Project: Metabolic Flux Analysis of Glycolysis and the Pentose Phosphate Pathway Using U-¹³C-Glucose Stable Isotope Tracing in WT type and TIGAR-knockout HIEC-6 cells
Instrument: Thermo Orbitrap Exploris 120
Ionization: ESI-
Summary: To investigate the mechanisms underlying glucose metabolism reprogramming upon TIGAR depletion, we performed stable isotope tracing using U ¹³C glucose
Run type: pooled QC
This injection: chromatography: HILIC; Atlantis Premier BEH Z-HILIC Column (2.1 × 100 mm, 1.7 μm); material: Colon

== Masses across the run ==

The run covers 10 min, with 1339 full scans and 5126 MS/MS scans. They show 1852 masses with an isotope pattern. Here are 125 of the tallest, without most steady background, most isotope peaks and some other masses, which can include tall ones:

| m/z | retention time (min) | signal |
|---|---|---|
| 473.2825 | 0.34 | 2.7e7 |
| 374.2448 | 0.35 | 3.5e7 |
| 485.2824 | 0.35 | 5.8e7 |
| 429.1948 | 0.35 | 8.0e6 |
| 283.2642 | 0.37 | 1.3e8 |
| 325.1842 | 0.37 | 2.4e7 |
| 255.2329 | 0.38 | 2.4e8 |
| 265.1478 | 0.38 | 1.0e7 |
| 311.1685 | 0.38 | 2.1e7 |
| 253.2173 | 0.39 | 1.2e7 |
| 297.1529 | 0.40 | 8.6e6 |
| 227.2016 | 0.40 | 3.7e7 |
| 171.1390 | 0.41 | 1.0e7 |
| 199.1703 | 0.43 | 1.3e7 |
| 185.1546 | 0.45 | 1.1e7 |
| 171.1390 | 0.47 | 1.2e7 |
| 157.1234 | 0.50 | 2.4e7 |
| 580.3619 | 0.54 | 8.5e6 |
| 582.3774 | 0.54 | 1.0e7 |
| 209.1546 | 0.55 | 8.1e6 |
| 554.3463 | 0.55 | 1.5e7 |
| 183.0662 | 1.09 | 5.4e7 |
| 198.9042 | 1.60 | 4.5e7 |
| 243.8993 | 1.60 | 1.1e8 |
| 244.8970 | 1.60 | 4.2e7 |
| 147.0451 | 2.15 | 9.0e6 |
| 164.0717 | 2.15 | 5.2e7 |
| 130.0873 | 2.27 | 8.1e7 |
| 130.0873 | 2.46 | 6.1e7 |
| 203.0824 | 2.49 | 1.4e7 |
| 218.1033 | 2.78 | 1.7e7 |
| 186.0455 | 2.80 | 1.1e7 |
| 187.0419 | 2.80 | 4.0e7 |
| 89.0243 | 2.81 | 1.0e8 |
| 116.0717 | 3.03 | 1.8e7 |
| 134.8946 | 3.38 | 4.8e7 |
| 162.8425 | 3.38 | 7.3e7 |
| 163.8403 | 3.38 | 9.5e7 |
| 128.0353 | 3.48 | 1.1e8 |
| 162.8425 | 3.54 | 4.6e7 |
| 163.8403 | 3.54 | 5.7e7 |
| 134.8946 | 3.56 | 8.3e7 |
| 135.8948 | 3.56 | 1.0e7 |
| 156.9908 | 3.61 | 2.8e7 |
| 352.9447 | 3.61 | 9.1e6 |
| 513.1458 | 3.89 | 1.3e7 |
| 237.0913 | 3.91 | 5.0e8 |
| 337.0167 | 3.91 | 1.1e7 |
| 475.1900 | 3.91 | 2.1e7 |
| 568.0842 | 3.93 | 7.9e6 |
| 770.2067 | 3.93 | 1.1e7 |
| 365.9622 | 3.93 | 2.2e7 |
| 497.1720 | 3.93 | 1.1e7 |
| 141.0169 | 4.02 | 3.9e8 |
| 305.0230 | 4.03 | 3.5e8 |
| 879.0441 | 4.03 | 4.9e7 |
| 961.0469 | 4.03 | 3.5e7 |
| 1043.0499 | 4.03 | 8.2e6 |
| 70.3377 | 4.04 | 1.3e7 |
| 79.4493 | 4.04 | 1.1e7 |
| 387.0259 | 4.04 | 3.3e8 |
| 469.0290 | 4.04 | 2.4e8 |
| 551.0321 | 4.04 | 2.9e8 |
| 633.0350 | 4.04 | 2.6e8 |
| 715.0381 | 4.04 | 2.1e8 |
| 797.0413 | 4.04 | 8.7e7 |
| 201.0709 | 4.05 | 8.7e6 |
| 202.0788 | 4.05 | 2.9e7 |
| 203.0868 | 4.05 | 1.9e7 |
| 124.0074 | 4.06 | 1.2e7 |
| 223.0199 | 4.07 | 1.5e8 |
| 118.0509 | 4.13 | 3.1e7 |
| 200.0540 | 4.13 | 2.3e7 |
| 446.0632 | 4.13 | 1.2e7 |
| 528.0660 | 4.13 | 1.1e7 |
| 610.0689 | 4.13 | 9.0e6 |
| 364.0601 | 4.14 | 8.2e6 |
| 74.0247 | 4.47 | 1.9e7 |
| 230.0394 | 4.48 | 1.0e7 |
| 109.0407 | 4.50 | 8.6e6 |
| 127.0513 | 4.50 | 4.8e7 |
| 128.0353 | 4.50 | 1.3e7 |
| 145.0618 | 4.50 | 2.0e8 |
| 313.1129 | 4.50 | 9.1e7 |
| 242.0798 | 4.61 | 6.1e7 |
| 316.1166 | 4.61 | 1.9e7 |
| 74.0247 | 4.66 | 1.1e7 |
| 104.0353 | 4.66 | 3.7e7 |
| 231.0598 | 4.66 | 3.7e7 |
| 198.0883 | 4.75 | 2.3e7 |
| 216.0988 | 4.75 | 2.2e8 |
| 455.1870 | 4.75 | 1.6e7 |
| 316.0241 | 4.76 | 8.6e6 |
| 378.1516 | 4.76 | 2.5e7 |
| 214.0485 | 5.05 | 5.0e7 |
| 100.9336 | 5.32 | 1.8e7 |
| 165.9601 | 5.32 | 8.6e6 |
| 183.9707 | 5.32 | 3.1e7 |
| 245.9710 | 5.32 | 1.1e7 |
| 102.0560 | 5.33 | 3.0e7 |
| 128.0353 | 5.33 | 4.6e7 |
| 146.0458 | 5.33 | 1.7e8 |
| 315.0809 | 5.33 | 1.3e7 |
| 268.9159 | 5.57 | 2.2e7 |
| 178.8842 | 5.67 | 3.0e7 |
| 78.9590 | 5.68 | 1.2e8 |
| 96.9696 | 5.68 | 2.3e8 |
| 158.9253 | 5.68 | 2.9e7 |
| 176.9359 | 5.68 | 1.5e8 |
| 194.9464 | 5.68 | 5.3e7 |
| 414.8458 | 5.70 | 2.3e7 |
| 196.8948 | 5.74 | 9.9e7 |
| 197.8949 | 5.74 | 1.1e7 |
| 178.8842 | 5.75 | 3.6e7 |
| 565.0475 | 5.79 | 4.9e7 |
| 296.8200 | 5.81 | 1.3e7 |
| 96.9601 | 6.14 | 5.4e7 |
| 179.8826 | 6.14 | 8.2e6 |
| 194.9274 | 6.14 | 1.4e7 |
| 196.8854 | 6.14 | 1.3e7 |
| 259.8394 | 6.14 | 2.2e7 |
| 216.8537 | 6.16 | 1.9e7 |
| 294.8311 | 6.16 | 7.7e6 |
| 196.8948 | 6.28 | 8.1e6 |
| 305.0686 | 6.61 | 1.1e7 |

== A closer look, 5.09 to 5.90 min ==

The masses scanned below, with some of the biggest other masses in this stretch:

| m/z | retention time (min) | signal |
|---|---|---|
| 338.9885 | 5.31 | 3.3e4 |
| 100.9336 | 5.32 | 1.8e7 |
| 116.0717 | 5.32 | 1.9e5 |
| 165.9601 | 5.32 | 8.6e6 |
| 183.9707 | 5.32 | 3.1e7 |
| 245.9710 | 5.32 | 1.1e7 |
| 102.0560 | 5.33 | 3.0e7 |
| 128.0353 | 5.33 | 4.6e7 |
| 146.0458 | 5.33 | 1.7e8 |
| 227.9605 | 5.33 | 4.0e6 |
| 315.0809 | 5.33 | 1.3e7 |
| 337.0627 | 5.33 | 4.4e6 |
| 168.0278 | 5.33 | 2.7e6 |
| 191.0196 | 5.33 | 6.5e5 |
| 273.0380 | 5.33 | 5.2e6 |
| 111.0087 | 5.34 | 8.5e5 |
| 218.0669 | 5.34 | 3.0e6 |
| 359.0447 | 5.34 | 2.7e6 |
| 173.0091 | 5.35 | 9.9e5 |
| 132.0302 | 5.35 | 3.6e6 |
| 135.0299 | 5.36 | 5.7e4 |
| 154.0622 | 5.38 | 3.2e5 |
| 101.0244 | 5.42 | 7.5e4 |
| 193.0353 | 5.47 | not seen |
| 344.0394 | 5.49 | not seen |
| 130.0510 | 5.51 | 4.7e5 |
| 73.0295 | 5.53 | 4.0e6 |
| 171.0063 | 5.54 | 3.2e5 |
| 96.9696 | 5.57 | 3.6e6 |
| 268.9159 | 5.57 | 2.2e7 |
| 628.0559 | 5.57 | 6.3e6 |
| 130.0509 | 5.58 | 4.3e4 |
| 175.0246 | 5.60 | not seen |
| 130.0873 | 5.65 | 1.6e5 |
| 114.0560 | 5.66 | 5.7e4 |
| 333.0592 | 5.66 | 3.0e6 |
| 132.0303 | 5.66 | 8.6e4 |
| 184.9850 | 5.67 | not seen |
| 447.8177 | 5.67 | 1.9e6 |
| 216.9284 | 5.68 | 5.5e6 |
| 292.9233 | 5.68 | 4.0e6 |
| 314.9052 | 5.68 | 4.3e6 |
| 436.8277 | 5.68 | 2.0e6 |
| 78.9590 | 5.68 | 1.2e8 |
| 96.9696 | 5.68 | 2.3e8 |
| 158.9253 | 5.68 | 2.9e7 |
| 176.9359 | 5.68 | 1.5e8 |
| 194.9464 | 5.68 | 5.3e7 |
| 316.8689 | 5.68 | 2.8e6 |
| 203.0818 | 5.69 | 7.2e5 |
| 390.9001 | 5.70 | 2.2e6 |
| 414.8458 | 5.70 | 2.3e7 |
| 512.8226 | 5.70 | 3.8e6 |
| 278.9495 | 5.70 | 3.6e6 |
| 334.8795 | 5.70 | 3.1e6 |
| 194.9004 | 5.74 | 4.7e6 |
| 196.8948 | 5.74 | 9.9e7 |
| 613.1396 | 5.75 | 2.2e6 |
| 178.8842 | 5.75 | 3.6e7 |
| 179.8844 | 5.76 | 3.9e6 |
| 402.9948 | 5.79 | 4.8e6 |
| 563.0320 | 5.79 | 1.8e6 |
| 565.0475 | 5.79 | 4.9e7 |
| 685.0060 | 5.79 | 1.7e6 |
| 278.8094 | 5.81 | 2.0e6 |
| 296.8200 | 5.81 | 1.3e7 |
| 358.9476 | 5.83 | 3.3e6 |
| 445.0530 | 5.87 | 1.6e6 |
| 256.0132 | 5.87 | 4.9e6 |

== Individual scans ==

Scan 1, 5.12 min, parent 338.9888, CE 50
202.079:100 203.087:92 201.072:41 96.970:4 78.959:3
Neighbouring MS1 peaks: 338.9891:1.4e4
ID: Ion formula probably C6H13O12P2-. Much of the strong signal is not assigned to this ion.

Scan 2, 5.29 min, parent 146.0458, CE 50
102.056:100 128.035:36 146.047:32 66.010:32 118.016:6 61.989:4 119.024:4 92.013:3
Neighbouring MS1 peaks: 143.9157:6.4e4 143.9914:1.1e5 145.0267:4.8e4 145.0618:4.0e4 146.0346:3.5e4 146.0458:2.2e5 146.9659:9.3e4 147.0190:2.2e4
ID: The ion is C5H8NO4-. Confidence 0.98. Likely class: Carboxylic acids and derivatives.

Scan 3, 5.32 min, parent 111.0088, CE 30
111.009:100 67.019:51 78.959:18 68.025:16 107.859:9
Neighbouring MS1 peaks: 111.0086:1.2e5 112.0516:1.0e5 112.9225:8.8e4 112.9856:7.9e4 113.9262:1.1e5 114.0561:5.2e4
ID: Ion C5H3O3-, likely [M-H]- of C5H4O3; structure open. Confidence 0.98.
Chance of each structure for C5H4O3 [M-H]-: 3-Furoic acid, O=C(O)c1ccoc1 36%; 2-Furoic acid, O=C(O)c1ccco1 6%; none of these 58%

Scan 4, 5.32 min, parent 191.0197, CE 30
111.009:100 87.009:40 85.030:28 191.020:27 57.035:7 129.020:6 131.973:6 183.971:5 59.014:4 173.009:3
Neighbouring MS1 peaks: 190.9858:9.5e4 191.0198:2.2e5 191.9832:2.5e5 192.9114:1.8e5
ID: Putatively Citric acid (C6H8O7, [M-H]-): C(C(=O)O)C(O)(CC(=O)O)C(=O)O. (Carboxylic acids and derivatives)

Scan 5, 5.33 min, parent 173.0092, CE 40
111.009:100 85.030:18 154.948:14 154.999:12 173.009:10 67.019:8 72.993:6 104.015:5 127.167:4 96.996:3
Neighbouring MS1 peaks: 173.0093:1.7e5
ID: Ion C6H5O6-, likely [M-H]- of C6H6O6; structure open. Confidence 0.92. Likely class: Carboxylic acids and derivatives.
Chance of each structure: 4-hydroxy-2,6-dioxooxane-4-carboxylic acid, O=C1CC(O)(C(=O)O)CC(=O)O1 as [M-H]- (in silico) 9%; Citric acid, O=C(O)CC(O)(CC(=O)O)C(=O)O as [M-H-H2O]- 8%; 5-oxooxolane-2,3-dicarboxylic acid, O=C1CC(C(=O)O)C(C(=O)O)O1 as [M-H]- 8%; Aconitic acid, O=C(O)C=C(CC(=O)O)C(=O)O as [M-H]- 7%; 2-(3-hydroxy-2,5-dioxooxolan-3-yl)acetic acid, O=C(O)CC1(O)CC(=O)OC1=O as [M-H]- (in silico) 3%; none of these 65%

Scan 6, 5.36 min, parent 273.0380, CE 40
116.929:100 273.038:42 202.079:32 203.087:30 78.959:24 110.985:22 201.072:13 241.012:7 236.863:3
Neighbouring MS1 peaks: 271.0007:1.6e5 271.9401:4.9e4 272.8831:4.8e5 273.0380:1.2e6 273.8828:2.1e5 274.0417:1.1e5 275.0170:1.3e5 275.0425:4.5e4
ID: Ion C7H14O9P-, likely [M-H]- of C7H15O9P; structure open. Much of the strong signal is not assigned to this ion.

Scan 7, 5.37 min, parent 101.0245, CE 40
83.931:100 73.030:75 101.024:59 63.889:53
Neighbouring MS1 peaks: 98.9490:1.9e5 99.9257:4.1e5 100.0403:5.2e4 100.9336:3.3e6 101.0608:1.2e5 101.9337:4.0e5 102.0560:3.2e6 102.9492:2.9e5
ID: Ion formula probably C4H5O3-. The spectrum may be mixed.

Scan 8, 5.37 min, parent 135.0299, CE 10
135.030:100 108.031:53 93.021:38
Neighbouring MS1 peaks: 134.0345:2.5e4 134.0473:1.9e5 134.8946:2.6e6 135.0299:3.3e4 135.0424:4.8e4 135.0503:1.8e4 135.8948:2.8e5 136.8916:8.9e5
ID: Ion formula probably C4H7O5-. The spectrum may be mixed.

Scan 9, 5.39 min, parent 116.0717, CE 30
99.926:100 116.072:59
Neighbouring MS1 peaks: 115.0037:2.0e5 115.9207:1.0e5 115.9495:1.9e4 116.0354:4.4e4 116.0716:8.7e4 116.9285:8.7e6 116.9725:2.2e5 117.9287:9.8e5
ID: Ion formula probably C5H10NO2-. This scan alone may not settle the call. The spectrum may be mixed.

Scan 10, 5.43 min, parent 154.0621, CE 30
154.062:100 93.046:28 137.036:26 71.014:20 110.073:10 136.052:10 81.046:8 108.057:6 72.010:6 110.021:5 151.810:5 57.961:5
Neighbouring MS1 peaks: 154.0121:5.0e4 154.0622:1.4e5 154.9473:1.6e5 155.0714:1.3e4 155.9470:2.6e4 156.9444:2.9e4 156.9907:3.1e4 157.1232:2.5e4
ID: C6H9N3O2, [M-H]-: histidine or an isomer (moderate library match). NC(Cc1c[nH]cn1)C(=O)O. Class: Organic acids and derivatives > Carboxylic acids and derivatives.

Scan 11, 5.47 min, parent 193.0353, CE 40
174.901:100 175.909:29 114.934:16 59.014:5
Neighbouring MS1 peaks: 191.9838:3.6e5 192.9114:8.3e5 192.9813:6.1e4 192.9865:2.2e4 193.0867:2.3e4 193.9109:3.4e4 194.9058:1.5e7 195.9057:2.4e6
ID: The ion is C6H9O7-. Another ion of the same compound would help confirm this.

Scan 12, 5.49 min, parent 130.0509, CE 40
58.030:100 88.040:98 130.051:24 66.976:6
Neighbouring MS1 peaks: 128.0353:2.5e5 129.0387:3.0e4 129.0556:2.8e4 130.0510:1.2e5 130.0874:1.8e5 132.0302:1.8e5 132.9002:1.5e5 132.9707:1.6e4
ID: The ion is C5H8NO3-. Confidence 1.00. Likely class: Carboxylic acids and derivatives.

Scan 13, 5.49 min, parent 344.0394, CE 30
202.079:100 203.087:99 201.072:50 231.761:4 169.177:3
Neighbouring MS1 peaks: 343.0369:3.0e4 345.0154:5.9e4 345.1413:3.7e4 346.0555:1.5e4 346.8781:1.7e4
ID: Candidate ion formulas, none certain: C17H11FNO4S- 0.33.

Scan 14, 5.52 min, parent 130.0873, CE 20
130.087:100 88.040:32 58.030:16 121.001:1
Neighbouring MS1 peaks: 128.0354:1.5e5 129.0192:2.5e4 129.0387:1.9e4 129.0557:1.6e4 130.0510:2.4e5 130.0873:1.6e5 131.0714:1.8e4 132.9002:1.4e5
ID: The ion is C6H12NO2-. Confidence 0.99.

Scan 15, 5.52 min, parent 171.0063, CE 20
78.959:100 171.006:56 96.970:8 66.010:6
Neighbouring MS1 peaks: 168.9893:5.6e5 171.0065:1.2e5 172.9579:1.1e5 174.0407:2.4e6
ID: The ion is C3H8O6P-. May be an in-source fragment. Confidence 1.00.

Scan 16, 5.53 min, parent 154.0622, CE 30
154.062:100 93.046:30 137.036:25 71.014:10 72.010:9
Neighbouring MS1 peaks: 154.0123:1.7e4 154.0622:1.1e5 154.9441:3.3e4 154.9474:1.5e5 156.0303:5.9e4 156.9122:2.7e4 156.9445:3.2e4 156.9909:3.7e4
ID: The ion is C6H8N3O2-. Confidence 1.00. Likely class: Carboxylic acids and derivatives.

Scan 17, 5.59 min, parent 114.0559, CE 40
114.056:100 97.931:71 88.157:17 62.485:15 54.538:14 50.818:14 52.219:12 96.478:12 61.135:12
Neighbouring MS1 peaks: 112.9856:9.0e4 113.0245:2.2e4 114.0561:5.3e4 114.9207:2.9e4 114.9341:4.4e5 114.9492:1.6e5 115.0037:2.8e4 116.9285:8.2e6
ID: The ion is C5H8NO2-. This scan alone may not settle the call. Much of the strong signal is not assigned to this ion.

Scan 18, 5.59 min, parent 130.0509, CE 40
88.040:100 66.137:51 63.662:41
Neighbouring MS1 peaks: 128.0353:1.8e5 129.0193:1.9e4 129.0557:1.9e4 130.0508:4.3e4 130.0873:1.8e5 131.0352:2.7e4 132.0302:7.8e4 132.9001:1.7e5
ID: Ion C5H8NO3-, likely [M-H]- of C5H9NO3; structure open. Confidence 0.90. Likely class: Carboxylic acids and derivatives. This scan alone may not settle the call. The spectrum may be mixed.
Chance of each structure for C5H9NO3 [M-H]-: N-Acetyl-beta-alanine, CC(=O)NCCC(=O)O 37%; 2-(1-hydroxyethenylamino)propanoic acid, C=C(O)NC(C)C(=O)O 19%; N-acetylalanine, CC(=O)NC(C)C(=O)O 9%; none of these 35%

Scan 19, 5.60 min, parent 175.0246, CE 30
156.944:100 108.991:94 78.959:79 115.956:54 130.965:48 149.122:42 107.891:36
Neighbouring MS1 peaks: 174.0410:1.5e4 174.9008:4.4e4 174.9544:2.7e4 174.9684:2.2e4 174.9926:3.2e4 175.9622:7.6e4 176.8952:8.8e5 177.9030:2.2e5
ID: Ion formula probably C6H7O6-. Another ion of the same compound would help confirm this. Much of the strong signal is not assigned to this ion.

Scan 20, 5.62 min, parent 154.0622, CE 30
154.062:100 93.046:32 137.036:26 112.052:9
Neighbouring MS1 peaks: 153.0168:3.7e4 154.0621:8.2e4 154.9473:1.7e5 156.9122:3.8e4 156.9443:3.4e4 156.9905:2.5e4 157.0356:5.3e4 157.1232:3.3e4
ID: The ion is C6H8N3O2-. Confidence 1.00. Likely class: Carboxylic acids and derivatives.

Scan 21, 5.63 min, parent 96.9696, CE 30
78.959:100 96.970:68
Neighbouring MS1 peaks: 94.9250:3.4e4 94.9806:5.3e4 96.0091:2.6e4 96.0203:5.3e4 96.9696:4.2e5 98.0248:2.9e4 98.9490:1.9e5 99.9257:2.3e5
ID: The ion is H2O4P-. May be an in-source fragment. Confidence 0.97.

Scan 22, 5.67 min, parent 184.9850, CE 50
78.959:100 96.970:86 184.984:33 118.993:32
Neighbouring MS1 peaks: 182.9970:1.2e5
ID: Ion C3H6O7P-, likely [M-H]- of C3H7O7P; structure open. Confidence 0.98.
Chance of each structure for C3H7O7P [M-H]-: 3-phosphoglyceric acid, O=C(O)C(O)COP(=O)(O)O 26%; 2-phosphoglyceric acid, O=C(O)C(CO)OP(=O)(O)O 26%; phosphono 2,3-dihydroxypropanoate, O=C(OP(=O)(O)O)C(O)CO 7%; none of these 41%

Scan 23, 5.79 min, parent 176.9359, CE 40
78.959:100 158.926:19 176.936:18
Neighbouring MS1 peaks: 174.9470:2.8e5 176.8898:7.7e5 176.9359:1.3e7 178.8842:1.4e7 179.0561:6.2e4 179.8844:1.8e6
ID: Likely inorganic or metal-containing ion. This scan alone may not settle the call. Confidence 0.78.

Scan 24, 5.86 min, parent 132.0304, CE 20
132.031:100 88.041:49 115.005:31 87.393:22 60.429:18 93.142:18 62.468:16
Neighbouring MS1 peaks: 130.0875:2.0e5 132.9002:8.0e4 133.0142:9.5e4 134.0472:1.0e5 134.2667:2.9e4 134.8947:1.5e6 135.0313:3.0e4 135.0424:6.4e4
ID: Ion C4H6NO4-, likely [M-H]- of C4H7NO4; structure open. This scan alone may not settle the call. Confidence 0.78.
Chance of each structure for C4H7NO4 [M-H]-: Aspartic acid, NC(CC(=O)O)C(=O)O 39%; none of these 61%

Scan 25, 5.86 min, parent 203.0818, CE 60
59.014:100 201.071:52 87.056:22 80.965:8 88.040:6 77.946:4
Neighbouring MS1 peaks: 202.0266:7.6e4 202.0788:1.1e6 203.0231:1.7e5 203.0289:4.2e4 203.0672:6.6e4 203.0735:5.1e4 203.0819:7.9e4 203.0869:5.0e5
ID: By mass alone: 88.040 C3H6NO2-, 87.056 C3H7N2O-, 59.014 C2H3O2-. The spectrum may be mixed.

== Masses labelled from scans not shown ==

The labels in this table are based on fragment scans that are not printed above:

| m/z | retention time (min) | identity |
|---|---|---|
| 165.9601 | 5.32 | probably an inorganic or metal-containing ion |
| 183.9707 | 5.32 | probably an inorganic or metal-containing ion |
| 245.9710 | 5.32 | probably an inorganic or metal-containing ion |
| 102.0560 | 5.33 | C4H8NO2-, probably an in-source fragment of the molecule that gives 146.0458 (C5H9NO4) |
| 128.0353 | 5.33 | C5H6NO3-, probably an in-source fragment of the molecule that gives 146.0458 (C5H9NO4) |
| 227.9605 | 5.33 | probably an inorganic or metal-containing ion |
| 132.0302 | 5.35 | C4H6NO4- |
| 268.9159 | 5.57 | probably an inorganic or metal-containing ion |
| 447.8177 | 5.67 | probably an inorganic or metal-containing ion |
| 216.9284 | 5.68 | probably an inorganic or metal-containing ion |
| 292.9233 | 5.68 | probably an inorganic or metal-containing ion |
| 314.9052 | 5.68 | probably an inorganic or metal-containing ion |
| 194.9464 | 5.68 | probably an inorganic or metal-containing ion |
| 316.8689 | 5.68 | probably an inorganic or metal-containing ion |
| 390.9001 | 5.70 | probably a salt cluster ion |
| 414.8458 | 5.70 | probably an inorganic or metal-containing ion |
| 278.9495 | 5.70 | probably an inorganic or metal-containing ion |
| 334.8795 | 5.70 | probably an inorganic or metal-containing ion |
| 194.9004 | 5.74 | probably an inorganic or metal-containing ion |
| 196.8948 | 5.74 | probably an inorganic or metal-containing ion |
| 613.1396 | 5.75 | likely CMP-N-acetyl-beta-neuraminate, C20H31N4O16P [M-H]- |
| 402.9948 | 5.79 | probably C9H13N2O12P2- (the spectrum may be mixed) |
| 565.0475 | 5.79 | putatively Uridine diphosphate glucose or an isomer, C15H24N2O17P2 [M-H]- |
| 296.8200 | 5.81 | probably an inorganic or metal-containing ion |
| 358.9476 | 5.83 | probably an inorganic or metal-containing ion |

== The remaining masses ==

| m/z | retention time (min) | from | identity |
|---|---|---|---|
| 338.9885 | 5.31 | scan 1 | tentatively C6H13O12P2- (the spectrum may be mixed) |
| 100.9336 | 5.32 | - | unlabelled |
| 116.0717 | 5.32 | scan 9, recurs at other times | tentatively C5H10NO2- (the spectrum may be mixed) (perhaps background, or a peak's tail) |
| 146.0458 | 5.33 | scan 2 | C5H8NO4-, which with 168.0278, 315.0809, 102.0560 and 128.0353 fits [M-H]- of C5H9NO4 |
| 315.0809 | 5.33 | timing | probably [2M+Na-2H]- of the molecule that gives 146.0458 (C5H9NO4) |
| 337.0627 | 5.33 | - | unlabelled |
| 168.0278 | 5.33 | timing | probably [M+Na-2H]- of the molecule that gives 146.0458 (C5H9NO4) |
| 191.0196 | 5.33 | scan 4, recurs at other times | putatively Citric acid, C6H8O7 [M-H]- (perhaps background, or a peak's tail) |
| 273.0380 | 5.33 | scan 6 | probably C7H15O9P [M-H]- (the spectrum may be mixed) |
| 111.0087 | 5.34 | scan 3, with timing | C5H3O3-, probably an in-source fragment of the molecule that gives 173.0091 (C6H6O6) |
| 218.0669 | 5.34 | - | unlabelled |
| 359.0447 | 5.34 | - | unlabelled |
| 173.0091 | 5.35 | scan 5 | probably C6H6O6 [M-H]- |
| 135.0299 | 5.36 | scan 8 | tentatively C4H7O5- (the spectrum may be mixed) |
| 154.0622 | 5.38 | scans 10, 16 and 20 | tentatively histidine or an isomer, C6H9N3O2 [M-H]- |
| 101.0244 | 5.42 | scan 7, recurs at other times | tentatively C4H5O3- (the spectrum may be mixed) (perhaps background, or a peak's tail) |
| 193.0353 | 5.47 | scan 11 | probably C6H9O7- (not in the survey scan, so doubtful) |
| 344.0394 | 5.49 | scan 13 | unlabelled |
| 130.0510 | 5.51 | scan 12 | C5H8NO3- |
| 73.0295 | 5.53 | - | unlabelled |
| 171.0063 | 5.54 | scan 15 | C3H8O6P- |
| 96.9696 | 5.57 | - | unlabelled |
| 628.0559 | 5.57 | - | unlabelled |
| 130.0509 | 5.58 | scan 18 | probably C5H9NO3 [M-H]- (the spectrum may be mixed) |
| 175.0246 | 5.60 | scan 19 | tentatively C6H7O6- (the spectrum may be mixed) (not in the survey scan, so doubtful) |
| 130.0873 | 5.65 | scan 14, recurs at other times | C6H12NO2- (perhaps background, or a peak's tail) |
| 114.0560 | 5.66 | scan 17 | probably C5H8NO2- (the spectrum may be mixed) |
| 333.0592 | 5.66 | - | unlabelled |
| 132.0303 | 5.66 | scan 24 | probably C4H7NO4 [M-H]- |
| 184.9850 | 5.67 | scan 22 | probably C3H7O7P [M-H]- (not in the survey scan, so doubtful) |
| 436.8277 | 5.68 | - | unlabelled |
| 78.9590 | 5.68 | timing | probably an in-source fragment of the molecule that gives 96.9696 (H2O4P-) |
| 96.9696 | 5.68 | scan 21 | probably H2O4P- |
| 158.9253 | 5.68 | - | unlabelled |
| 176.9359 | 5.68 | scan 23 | probably an inorganic or metal-containing ion |
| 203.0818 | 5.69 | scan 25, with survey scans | probably an isotope peak of 202.0788 |
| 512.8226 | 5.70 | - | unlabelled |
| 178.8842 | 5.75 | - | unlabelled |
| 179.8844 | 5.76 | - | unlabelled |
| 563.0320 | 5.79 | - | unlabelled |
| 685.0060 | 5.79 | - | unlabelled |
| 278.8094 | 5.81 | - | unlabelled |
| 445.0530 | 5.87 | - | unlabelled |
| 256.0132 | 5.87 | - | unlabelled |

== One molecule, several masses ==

- At 5.33 min, 5 masses probably come from one molecule, C5H9NO4: 146.0458 [M-H]-, 168.0278 [M+Na-2H]-, 315.0809 [2M+Na-2H]-, 102.0560 fragment and 128.0353 fragment.
- At 5.35 min, 2 masses probably come from one molecule, C6H6O6: 173.0091 [M-H]- and 111.0087 fragment.